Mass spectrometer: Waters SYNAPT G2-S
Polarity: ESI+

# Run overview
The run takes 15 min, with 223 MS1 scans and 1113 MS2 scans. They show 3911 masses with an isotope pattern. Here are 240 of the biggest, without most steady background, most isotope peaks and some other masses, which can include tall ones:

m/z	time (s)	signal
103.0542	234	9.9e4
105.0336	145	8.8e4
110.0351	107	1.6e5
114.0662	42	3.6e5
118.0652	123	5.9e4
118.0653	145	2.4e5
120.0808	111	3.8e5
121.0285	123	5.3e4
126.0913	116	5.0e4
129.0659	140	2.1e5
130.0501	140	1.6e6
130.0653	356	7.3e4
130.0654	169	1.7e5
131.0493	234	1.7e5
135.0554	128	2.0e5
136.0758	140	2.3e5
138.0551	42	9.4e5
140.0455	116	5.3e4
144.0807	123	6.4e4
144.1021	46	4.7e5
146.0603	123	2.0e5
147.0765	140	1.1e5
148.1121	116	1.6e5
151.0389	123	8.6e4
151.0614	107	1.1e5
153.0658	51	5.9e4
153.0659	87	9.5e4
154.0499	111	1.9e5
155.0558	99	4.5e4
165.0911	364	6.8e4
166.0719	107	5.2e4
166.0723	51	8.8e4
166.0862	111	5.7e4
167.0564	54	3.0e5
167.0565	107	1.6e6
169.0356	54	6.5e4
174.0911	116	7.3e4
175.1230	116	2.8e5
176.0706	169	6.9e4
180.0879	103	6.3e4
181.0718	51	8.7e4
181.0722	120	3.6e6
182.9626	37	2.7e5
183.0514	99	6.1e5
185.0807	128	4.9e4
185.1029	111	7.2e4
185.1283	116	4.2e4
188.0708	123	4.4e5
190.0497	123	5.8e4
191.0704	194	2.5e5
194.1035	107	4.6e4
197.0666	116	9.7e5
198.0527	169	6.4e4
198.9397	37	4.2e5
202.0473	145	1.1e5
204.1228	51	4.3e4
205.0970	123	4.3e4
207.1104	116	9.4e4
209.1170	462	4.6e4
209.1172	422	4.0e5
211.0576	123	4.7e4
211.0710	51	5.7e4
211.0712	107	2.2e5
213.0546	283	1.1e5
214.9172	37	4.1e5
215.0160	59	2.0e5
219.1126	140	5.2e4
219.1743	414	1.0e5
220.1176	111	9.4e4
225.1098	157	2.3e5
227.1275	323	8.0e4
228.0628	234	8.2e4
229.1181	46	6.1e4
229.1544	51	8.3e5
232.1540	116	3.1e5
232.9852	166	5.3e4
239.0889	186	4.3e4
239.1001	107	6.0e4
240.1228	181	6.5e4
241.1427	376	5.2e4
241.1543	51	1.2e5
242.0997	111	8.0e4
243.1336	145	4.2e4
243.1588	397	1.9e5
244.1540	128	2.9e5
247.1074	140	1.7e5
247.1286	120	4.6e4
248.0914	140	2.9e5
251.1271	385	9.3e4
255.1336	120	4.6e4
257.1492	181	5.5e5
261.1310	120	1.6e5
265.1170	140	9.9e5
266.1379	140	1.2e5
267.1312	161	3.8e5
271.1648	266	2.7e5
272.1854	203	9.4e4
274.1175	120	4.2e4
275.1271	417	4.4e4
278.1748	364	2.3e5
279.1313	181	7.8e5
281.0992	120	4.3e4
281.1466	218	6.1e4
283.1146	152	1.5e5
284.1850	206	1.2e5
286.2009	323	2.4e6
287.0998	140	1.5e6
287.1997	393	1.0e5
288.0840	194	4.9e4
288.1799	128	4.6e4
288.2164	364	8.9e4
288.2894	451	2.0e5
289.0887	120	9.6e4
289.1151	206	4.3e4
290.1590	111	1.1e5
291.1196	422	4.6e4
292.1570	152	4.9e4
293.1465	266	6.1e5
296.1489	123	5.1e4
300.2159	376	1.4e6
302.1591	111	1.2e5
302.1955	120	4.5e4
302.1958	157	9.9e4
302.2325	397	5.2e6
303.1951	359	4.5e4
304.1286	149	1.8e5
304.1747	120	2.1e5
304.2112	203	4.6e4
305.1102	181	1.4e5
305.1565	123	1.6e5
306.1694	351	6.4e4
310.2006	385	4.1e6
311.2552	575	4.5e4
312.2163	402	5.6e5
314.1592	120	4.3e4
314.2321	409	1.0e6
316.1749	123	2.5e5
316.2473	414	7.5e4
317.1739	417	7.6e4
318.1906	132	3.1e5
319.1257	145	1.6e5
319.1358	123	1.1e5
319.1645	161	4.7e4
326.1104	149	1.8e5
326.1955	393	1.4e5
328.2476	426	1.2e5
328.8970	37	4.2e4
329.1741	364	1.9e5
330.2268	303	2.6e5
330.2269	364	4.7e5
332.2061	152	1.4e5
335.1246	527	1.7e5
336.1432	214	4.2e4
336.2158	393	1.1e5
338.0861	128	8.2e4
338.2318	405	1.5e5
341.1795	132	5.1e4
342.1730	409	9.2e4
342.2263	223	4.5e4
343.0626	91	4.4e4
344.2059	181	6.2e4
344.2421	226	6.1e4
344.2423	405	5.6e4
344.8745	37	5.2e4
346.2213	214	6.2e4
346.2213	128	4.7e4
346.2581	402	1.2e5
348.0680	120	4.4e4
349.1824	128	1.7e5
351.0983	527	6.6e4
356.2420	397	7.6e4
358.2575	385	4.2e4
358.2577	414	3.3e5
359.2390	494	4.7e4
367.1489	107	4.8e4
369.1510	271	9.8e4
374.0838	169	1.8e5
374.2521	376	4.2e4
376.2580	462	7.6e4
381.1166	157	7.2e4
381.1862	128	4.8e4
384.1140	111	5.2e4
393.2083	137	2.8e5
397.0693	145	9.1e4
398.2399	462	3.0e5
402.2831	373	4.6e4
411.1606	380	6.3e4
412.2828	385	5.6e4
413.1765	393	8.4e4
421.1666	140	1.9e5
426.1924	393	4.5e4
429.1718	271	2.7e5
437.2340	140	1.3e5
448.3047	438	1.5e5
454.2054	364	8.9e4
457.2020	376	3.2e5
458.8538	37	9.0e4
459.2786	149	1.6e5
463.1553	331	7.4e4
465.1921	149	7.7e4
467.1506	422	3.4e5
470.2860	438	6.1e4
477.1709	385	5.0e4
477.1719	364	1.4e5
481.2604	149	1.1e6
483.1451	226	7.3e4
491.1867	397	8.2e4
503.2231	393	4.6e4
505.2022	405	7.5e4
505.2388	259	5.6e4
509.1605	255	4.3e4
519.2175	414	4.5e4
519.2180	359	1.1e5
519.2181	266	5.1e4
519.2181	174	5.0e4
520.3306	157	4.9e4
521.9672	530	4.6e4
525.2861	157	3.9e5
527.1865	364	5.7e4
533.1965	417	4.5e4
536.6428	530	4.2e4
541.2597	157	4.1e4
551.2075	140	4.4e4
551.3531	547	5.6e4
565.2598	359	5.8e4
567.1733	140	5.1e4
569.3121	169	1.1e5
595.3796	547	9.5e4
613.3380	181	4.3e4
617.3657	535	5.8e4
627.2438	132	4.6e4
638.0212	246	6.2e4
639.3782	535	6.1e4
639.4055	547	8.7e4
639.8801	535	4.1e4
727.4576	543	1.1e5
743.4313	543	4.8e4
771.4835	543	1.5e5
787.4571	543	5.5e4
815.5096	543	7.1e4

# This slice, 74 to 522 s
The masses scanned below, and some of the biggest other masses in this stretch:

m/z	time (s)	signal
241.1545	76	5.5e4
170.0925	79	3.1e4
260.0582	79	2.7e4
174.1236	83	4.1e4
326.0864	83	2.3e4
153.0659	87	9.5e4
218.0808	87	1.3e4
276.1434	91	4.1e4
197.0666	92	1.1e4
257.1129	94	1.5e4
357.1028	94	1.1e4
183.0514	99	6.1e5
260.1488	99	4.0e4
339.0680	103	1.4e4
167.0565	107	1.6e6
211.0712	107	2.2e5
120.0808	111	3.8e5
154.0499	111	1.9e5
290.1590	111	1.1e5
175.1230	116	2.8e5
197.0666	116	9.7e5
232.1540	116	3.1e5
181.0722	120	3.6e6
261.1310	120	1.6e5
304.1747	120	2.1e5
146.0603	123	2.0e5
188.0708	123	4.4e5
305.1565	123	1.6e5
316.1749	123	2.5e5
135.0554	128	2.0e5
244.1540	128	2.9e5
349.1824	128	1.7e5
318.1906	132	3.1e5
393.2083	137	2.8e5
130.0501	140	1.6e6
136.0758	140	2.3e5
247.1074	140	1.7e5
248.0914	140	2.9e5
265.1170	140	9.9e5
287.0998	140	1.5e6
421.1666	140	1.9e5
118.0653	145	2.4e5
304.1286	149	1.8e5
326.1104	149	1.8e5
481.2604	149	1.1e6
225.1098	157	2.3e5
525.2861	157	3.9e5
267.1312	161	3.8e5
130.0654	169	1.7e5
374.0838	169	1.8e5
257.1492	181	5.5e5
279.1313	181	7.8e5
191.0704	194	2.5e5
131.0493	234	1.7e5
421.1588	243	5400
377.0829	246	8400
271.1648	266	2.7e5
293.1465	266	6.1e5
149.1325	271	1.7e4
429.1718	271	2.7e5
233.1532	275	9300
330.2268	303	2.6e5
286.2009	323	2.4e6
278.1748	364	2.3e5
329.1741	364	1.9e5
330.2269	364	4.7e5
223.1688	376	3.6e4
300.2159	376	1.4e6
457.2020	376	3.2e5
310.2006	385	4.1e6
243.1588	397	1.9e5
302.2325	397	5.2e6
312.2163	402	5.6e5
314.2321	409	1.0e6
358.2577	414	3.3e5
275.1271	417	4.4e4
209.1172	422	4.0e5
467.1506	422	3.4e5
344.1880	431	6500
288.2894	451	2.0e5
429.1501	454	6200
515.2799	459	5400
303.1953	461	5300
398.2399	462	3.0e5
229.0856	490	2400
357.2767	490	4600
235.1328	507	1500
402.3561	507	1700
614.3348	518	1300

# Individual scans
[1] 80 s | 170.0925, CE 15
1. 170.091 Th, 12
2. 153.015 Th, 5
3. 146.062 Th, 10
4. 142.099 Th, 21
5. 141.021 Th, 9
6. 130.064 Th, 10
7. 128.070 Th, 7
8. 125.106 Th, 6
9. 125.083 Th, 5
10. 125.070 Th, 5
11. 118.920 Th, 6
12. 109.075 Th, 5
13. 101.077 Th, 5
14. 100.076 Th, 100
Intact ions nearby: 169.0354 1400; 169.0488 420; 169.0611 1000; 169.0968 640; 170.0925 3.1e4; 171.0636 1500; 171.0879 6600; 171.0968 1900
C7H12N3O2+; most likely C7H11N3O2 as [M+H]+. No structure assigned. Confidence 0.78.
Annotated peaks: 100.076: C5H10NO+; 109.075: C6H9N2+; 125.070: C6H9N2O+; 128.070: C6H10NO2+; 170.091: C7H12N3O2+ (precursor)

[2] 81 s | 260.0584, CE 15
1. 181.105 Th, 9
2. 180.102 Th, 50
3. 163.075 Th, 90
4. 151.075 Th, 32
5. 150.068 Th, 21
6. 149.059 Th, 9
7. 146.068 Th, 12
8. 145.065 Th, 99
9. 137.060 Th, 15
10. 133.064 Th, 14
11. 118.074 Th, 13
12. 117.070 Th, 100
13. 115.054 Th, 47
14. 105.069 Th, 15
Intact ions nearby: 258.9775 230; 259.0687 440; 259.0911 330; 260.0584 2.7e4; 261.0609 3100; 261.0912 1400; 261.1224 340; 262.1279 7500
Best ion formula, uncertain: C10H14NO5S+. Confidence 0.79.
Annotated peaks: 105.069: C8H9+; 115.054: C9H7+; 117.070: C9H9+; 133.064: C9H9O+; 137.060: C8H9O2+; 149.059: C9H9O2+; 151.075: C9H11O2+; 163.075: C10H11O2+; 180.102: C10H14NO2+

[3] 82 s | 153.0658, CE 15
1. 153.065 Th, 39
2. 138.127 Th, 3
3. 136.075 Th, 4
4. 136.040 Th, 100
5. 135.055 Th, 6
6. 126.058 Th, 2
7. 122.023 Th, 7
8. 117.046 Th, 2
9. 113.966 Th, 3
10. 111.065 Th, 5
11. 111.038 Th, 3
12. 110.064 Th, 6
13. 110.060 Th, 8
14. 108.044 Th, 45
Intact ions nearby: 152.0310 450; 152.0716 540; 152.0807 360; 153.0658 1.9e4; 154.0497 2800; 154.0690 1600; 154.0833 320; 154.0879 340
[M+H]+ of C7H8N2O2, probably N1-Methyl-2-pyridone-5-carboxamide, Cn1cc(C(N)=O)ccc1=O. Confidence 0.82. Likely class: Pyridines and derivatives.
Structure candidates for C7H8N2O2 [M+H]+, most likely first: N1-Methyl-2-pyridone-5-carboxamide, Cn1cc(C(N)=O)ccc1=O (0.82); none of these (0.18)
Annotated peaks: 108.044: C6H6NO+; 110.060: C6H8NO+; 122.023: C6H4NO2+; 135.055: C7H7N2O+; 136.040: C7H6NO2+; 153.065: C7H9N2O2+ (precursor)

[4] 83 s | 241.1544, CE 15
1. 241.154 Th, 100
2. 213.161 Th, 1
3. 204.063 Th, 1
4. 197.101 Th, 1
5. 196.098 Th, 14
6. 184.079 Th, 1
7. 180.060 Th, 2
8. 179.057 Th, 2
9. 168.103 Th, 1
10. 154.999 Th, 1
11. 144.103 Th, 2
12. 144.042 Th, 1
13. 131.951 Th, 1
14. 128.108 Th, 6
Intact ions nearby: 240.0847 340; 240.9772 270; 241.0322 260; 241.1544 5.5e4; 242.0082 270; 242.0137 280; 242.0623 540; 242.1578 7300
Best ion formula, uncertain: C12H21N2O3+. This scan alone may not settle the call. Confidence 0.80.
Annotated peaks: 128.108: C7H14NO+; 144.103: C7H14NO2+; 168.103: C9H14NO2+; 196.098: C10H14NO3+; 213.161: C11H21N2O2+; 241.154: C12H21N2O3+ (precursor)

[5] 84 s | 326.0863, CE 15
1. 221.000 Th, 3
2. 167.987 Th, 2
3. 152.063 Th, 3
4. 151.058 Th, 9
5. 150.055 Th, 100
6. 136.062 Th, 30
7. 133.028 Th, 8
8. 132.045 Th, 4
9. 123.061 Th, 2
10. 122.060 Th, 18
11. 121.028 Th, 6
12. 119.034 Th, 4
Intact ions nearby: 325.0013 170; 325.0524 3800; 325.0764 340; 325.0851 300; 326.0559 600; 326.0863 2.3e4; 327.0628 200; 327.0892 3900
C14H16NO8+; most likely C14H15NO8 as [M+H]+. No structure assigned. Confidence 0.89.
Annotated peaks: 121.028: C7H5O2+; 122.060: C7H8NO+; 132.045: C8H6NO+; 133.028: C8H5O2+; 136.062: C4H10NO4+; 150.055: C8H8NO2+

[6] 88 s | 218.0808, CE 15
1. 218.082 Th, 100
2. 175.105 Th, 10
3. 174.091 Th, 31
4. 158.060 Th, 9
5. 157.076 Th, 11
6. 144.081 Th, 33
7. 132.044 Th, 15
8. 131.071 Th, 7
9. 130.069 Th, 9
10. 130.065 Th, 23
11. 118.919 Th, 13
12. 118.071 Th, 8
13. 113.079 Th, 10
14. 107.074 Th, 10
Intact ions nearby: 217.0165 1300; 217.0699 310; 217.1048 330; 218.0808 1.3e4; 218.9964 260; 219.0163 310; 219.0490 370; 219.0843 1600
Best ion formula, uncertain: C12H12NO3+.

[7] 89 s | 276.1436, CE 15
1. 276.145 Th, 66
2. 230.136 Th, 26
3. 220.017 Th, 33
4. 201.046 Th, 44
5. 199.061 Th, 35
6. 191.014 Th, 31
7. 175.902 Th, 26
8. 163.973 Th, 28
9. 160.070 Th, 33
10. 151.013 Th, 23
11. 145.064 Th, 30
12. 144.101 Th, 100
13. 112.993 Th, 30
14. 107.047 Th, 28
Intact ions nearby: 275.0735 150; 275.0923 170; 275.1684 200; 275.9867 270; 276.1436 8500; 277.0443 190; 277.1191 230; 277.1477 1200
Losses from the precursor: C5H8O4 to 144.101. No confident formula. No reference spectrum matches.

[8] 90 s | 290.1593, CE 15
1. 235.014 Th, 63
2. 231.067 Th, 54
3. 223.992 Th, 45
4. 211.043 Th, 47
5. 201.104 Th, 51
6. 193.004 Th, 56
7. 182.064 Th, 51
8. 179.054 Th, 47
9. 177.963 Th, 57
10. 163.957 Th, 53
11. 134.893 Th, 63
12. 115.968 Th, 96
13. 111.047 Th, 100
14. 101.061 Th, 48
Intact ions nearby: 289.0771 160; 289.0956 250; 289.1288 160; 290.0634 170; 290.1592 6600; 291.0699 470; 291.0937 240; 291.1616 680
Best ion formula, uncertain: C13H24NO6+. This scan alone may not settle the call. Much of the strong signal is not assigned to this ion.

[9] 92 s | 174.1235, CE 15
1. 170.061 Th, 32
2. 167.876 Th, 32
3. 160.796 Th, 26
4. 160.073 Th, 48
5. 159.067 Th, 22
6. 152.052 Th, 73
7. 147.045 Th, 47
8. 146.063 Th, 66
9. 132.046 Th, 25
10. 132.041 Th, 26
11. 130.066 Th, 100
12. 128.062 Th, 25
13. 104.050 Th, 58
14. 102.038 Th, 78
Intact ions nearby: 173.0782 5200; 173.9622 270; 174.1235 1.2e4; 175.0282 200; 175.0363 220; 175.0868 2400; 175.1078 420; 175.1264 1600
No confident formula. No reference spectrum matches.

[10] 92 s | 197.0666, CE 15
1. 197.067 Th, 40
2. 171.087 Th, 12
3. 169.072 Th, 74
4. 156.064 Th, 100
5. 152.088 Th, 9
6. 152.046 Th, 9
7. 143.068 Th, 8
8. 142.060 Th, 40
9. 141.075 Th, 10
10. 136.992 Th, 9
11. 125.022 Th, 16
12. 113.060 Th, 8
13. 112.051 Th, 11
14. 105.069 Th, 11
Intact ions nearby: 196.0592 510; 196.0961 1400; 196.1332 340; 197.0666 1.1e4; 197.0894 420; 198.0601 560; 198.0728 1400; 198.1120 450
Best ion formula, uncertain: C7H9N4O3+. Confidence 0.73.
Annotated peaks: 112.051: C4H6N3O+; 142.060: C5H8N3O2+; 152.046: C6H6N3O2+; 169.072: C6H9N4O2+; 197.067: C7H9N4O3+ (precursor)

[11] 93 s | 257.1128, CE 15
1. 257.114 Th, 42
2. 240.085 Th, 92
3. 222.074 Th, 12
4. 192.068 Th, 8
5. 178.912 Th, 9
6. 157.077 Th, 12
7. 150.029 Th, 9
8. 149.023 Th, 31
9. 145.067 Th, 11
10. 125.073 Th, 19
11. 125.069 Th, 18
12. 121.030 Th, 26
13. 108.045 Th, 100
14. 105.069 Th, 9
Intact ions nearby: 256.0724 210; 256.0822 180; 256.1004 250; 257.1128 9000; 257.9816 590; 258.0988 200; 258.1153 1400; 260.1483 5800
Best ion formula, uncertain: C11H17N2O5+. Confidence 0.62.
Structure candidates for C11H16N2O5 [M+H]+, most likely first: 1-(beta-Ribofuranosyl)-1,4-dihydronicotinamide, NC(=O)C1=CN(C2OC(CO)C(O)C2O)C=CC1 (0.38); NC(=O)C1=CN(C2OC(CO)C(O)C2O)CC=C1 (0.10); NC(=O)C1=CC=CN(C2OC(CO)C(O)C2O)C1 (0.04); none of these (0.48)
Annotated peaks: 105.069: C8H9+; 108.045: C6H6NO+; 121.030: C7H5O2+; 149.023: C8H5O3+; 157.077: C10H9N2+; 240.085: C11H14NO5+; 257.114: C11H17N2O5+ (precursor)

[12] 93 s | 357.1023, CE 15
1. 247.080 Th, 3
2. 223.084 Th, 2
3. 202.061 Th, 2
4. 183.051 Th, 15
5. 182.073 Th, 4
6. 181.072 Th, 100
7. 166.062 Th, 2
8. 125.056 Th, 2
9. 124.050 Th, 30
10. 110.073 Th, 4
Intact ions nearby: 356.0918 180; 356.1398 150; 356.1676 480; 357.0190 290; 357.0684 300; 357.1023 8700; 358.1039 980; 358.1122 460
C13H17N4O8+; most likely C13H16N4O8 as [M+H]+. No structure assigned. Confidence 0.77.
Annotated peaks: 124.050: C5H6N3O+; 181.072: C7H9N4O2+

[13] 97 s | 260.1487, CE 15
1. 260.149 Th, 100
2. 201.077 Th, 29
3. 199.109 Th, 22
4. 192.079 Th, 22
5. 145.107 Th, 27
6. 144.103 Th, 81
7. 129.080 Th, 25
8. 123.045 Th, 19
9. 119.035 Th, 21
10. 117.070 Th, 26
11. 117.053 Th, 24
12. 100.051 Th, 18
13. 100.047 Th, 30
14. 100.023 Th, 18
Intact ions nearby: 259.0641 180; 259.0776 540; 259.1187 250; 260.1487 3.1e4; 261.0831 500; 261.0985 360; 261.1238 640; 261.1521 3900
Losses from the precursor: C3H9N to 201.077. By mass alone: 117.070 C9H9+. No confident formula. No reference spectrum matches.

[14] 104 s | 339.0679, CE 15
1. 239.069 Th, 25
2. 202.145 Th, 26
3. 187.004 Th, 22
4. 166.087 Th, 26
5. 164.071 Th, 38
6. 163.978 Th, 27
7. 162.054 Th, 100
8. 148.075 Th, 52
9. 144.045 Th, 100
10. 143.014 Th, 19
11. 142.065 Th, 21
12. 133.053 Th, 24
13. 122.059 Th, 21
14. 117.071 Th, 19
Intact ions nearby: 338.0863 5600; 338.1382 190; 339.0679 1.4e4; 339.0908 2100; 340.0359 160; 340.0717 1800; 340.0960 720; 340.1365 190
Formula candidates: C14H16ClN4O2S+ 0.28. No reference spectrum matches.

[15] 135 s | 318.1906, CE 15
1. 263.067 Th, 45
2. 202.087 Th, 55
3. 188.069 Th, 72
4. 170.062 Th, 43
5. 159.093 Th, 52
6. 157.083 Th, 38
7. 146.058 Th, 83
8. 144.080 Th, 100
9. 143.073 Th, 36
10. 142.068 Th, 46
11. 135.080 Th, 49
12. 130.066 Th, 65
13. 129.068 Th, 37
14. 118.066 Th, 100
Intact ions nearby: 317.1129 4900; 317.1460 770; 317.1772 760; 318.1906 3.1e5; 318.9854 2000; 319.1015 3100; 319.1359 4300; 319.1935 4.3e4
Likely the lipid CAR 8:1;O2 (C15H27NO6, [M+H]+). This scan alone may not settle the call. Confidence 0.73.
Annotated peaks: 118.066: C8H8N+; 130.066: C9H8N+; 135.080: C9H11O+; 144.080: C10H10N+; 170.062: C11H8NO+; 202.087: C12H12NO2+

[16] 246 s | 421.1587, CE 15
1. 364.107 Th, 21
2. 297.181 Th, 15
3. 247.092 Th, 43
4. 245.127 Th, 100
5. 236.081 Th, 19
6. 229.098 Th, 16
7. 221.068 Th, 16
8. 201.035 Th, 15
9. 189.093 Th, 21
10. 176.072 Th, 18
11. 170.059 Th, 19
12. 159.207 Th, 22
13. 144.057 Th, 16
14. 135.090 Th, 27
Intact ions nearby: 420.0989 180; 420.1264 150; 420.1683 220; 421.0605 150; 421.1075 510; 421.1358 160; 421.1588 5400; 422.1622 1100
Losses from the precursor: C6H8O6 to 245.127. Formula candidates: C20H25N2O8+ 0.08. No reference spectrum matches.

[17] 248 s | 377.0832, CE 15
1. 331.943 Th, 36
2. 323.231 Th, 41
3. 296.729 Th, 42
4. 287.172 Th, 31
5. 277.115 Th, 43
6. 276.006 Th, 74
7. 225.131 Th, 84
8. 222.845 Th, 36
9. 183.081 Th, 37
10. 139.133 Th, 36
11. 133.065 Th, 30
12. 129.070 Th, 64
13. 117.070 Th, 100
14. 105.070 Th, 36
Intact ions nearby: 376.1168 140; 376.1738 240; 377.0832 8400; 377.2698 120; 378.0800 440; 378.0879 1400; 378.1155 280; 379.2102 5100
By mass alone: 129.070 C10H9+, 117.070 C9H9+, 105.070 C8H9+. No confident formula. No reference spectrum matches.

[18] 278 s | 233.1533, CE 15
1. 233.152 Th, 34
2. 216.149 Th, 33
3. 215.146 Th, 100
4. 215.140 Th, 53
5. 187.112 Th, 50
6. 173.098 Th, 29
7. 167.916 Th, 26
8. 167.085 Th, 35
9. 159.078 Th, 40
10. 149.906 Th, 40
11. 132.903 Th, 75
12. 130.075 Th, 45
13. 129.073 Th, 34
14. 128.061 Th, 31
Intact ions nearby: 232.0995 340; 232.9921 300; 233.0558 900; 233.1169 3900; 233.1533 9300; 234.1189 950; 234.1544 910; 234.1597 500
Best ion formula, uncertain: C15H21O2+. This scan alone may not settle the call. Much of the strong signal is not assigned to this ion.

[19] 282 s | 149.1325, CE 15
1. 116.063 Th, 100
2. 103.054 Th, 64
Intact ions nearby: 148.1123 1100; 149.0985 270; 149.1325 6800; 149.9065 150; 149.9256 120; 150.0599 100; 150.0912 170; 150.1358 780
Best ion formula, uncertain: C11H17+. Possibly formed in the source. Much of the strong signal is not assigned to this ion.

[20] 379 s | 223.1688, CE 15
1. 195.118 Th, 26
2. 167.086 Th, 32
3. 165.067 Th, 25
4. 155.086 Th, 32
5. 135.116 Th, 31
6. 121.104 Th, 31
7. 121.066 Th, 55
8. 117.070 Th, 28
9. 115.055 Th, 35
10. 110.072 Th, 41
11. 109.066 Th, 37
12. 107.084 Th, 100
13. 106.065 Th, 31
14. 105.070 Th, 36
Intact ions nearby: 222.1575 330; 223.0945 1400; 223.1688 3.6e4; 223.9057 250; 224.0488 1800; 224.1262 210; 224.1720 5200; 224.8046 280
Best ion formula, uncertain: C14H23O2+. Much of the strong signal is not assigned to this ion.

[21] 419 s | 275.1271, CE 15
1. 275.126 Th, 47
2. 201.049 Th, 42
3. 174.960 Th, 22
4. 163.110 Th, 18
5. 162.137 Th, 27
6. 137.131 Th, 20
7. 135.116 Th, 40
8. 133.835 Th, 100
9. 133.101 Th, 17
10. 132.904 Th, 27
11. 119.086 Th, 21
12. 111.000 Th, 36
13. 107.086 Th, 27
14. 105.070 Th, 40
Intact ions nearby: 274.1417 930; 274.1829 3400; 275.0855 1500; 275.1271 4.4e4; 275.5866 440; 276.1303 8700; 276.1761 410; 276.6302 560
By mass alone: 119.086 C9H11+, 107.086 C8H11+, 105.070 C8H9+. No confident formula. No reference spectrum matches.

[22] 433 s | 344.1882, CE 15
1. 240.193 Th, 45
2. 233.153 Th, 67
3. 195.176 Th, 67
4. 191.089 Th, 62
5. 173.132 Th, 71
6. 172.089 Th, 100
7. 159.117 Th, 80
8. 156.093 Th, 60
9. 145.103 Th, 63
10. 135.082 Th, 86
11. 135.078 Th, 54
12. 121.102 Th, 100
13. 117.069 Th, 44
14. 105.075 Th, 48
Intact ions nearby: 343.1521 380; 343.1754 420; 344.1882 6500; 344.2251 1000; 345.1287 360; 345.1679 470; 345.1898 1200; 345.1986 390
By mass alone: 121.102 C9H13+. No confident formula. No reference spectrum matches.

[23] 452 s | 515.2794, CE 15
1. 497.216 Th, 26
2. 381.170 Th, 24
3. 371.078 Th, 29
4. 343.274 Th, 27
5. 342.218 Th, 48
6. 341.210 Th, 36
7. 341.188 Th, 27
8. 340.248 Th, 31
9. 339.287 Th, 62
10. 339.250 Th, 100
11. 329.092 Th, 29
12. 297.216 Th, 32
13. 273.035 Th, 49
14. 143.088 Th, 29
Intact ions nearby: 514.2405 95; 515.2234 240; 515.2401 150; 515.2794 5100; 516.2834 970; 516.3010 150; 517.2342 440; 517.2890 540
Losses from the precursor: C6H8O6 to 339.250. No confident formula. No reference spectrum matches.

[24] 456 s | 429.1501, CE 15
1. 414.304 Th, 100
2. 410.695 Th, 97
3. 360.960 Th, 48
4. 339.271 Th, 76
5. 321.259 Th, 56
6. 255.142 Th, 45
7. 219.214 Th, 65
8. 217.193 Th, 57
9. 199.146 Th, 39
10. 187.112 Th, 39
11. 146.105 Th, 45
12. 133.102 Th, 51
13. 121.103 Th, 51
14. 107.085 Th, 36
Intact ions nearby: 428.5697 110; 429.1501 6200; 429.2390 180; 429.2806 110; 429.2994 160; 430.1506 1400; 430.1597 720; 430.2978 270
By mass alone: 133.102 C10H13+. No confident formula. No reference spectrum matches.

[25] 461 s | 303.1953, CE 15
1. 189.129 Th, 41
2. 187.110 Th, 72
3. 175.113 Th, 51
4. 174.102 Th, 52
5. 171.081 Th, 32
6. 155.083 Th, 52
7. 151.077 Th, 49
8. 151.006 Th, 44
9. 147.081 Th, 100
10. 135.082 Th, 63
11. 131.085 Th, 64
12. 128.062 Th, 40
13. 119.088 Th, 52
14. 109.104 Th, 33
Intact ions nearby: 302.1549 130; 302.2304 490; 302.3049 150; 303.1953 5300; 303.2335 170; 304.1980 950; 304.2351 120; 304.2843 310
Best ion formula, uncertain: C19H27O3+. Much of the strong signal is not assigned to this ion.

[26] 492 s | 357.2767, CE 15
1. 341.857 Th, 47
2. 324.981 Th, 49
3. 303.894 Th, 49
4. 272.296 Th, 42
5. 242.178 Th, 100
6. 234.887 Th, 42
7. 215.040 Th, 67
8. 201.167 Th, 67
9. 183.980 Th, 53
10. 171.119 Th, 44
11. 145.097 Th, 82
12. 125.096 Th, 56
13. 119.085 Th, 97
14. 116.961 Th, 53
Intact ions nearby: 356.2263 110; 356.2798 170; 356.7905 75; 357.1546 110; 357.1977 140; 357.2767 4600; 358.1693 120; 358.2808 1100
Ion formula C24H37O2+; adduct and structure open. This scan alone may not settle the call. Much of the strong signal is not assigned to this ion.

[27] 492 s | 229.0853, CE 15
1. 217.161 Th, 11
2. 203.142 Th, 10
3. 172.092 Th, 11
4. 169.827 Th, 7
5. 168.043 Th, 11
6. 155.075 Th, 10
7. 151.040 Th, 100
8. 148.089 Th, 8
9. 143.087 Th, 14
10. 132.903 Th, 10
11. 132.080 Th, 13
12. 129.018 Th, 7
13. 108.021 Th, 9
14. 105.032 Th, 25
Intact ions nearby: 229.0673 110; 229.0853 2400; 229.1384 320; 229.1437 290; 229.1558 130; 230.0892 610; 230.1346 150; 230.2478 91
C14H13O3+; most likely C14H12O3 as [M+H]+. No structure assigned. Confidence 0.72.
Structure candidates for C14H12O3 [M+H]+, most likely first: Salicylic acid p-tolyl ester, Cc1ccc(OC(=O)c2ccccc2O)cc1 (0.12); oxybenzone, COc1ccc(C(=O)c2ccccc2)c(O)c1 (0.09); none of these (0.79)
Annotated peaks: 105.032: C7H5O+; 143.087: C11H11+; 151.040: C8H7O3+

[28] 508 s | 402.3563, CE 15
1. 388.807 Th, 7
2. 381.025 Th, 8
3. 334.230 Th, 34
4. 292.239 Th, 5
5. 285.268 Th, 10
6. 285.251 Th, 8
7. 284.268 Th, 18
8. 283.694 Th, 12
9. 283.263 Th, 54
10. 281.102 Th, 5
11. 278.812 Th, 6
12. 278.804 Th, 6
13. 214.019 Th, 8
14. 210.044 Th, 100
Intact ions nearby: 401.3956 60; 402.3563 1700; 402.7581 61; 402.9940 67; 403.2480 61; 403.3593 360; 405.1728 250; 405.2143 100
Best ion formula, uncertain: C23H48NO4+. This scan alone may not settle the call. Much of the strong signal is not assigned to this ion.

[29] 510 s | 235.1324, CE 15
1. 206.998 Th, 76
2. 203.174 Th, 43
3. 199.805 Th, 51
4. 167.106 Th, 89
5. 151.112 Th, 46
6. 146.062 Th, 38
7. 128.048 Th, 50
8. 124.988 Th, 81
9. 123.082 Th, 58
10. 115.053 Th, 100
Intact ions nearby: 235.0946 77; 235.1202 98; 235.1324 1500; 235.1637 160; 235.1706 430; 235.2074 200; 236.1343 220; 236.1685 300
Best ion formula, uncertain: C14H19O3+. Much of the strong signal is not assigned to this ion. The spectrum may be mixed.

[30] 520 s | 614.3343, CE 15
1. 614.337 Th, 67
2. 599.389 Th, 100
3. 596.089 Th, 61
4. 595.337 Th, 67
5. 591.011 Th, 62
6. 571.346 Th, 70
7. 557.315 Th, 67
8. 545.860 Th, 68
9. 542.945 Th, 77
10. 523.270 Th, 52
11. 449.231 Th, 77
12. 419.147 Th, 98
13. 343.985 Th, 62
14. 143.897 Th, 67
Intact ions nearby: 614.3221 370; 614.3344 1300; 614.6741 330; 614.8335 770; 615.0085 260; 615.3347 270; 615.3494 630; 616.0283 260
Losses from the precursor: C3H9NO2 to 523.270. No confident formula. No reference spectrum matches. The spectrum may be mixed.

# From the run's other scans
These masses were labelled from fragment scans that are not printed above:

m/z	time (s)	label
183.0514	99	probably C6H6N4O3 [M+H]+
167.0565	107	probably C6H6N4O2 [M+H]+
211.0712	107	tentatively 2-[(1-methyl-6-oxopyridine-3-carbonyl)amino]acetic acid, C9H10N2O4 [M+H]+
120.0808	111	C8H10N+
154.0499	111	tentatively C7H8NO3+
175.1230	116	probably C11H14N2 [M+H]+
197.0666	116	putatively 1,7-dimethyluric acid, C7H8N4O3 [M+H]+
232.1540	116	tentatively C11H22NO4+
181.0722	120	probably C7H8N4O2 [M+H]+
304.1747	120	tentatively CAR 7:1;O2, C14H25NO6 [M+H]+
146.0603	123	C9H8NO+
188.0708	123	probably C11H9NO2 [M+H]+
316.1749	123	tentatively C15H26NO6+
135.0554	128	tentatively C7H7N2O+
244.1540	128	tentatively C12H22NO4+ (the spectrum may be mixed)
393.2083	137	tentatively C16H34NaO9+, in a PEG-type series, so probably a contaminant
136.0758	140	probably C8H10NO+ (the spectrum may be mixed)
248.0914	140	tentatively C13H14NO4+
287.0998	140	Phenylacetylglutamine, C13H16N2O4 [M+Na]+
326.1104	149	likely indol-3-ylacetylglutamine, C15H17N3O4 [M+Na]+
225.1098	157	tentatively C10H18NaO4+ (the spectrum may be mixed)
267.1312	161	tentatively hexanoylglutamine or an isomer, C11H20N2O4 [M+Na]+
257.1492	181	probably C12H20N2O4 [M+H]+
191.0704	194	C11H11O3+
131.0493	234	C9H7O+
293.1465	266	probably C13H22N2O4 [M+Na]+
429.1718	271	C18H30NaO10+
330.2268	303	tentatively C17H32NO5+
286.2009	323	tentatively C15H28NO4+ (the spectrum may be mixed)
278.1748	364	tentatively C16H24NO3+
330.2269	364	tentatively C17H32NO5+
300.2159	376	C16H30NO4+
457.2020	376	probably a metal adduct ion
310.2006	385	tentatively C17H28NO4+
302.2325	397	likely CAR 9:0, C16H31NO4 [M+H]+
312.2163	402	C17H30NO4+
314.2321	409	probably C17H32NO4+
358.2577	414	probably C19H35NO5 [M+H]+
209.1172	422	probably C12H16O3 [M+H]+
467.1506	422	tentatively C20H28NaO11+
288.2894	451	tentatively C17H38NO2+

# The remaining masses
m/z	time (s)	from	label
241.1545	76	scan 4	tentatively C12H21N2O3+
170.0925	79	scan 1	probably C7H11N3O2 [M+H]+
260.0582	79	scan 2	tentatively C10H14NO5S+
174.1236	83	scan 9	unknown
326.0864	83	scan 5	probably C14H15NO8 [M+H]+
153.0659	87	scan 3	likely N1-Methyl-2-pyridone-5-carboxamide, C7H8N2O2 [M+H]+
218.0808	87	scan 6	tentatively C12H12NO3+
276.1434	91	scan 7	unknown
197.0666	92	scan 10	tentatively C7H9N4O3+
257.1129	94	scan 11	tentatively C11H17N2O5+
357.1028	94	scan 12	probably C13H16N4O8 [M+H]+
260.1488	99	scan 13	unknown
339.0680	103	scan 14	unknown
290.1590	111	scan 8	tentatively C13H24NO6+ (the spectrum may be mixed)
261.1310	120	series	likely an ethoxylated polymer, one of a series 44.026 Da apart in neutral mass
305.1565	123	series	likely an ethoxylated polymer, one of a series 44.026 Da apart in neutral mass
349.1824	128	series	likely an ethoxylated polymer, one of a series 44.026 Da apart in neutral mass
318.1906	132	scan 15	likely CAR 8:1;O2, C15H27NO6 [M+H]+
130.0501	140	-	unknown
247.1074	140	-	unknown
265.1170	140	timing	probably [M+H]+ of the molecule that gives 287.0998 (Phenylacetylglutamine)
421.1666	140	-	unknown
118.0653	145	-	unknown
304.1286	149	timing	probably [M+H]+ of the molecule that gives 326.1104 (likely indol-3-ylacetylglutamine)
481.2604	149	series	likely an ethoxylated polymer, one of a series 44.026 Da apart in neutral mass
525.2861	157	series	likely an ethoxylated polymer, one of a series 44.026 Da apart in neutral mass
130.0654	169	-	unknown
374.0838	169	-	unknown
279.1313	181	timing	probably [M+Na]+ of the molecule that gives 257.1492 (C12H20N2O4)
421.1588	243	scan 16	unknown
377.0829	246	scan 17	unknown
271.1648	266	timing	probably [M+H]+ of the molecule that gives 293.1465 (C13H22N2O4)
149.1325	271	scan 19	tentatively C11H17+ (the spectrum may be mixed)
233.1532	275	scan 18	tentatively C15H21O2+ (the spectrum may be mixed)
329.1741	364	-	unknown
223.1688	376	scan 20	tentatively C14H23O2+ (the spectrum may be mixed)
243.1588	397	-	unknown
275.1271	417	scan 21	unknown
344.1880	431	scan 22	unknown
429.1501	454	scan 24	unknown
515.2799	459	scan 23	unknown
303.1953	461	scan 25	tentatively C19H27O3+ (the spectrum may be mixed)
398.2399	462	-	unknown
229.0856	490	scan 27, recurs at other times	probably C14H12O3 [M+H]+ (perhaps background, or a peak's tail)
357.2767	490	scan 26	probably C24H37O2+ (the spectrum may be mixed)
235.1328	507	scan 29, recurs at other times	tentatively C14H19O3+ (the spectrum may be mixed) (perhaps background, or a peak's tail)
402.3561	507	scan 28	tentatively C23H48NO4+ (the spectrum may be mixed)
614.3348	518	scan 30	unknown

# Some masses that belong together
- At 140 s, 2 masses probably come from one molecule, Phenylacetylglutamine (C13H16N2O4): 287.0998 [M+Na]+ and 265.1170 [M+H]+.
- At 149 s, 2 masses probably come from one molecule, likely indol-3-ylacetylglutamine (C15H17N3O4): 326.1104 [M+Na]+ and 304.1286 [M+H]+.
- At 181 s, 2 masses probably come from one molecule, C12H20N2O4: 257.1492 [M+H]+ and 279.1313 [M+Na]+.
- At 266 s, 2 masses probably come from one molecule, C13H22N2O4: 293.1465 [M+Na]+ and 271.1648 [M+H]+.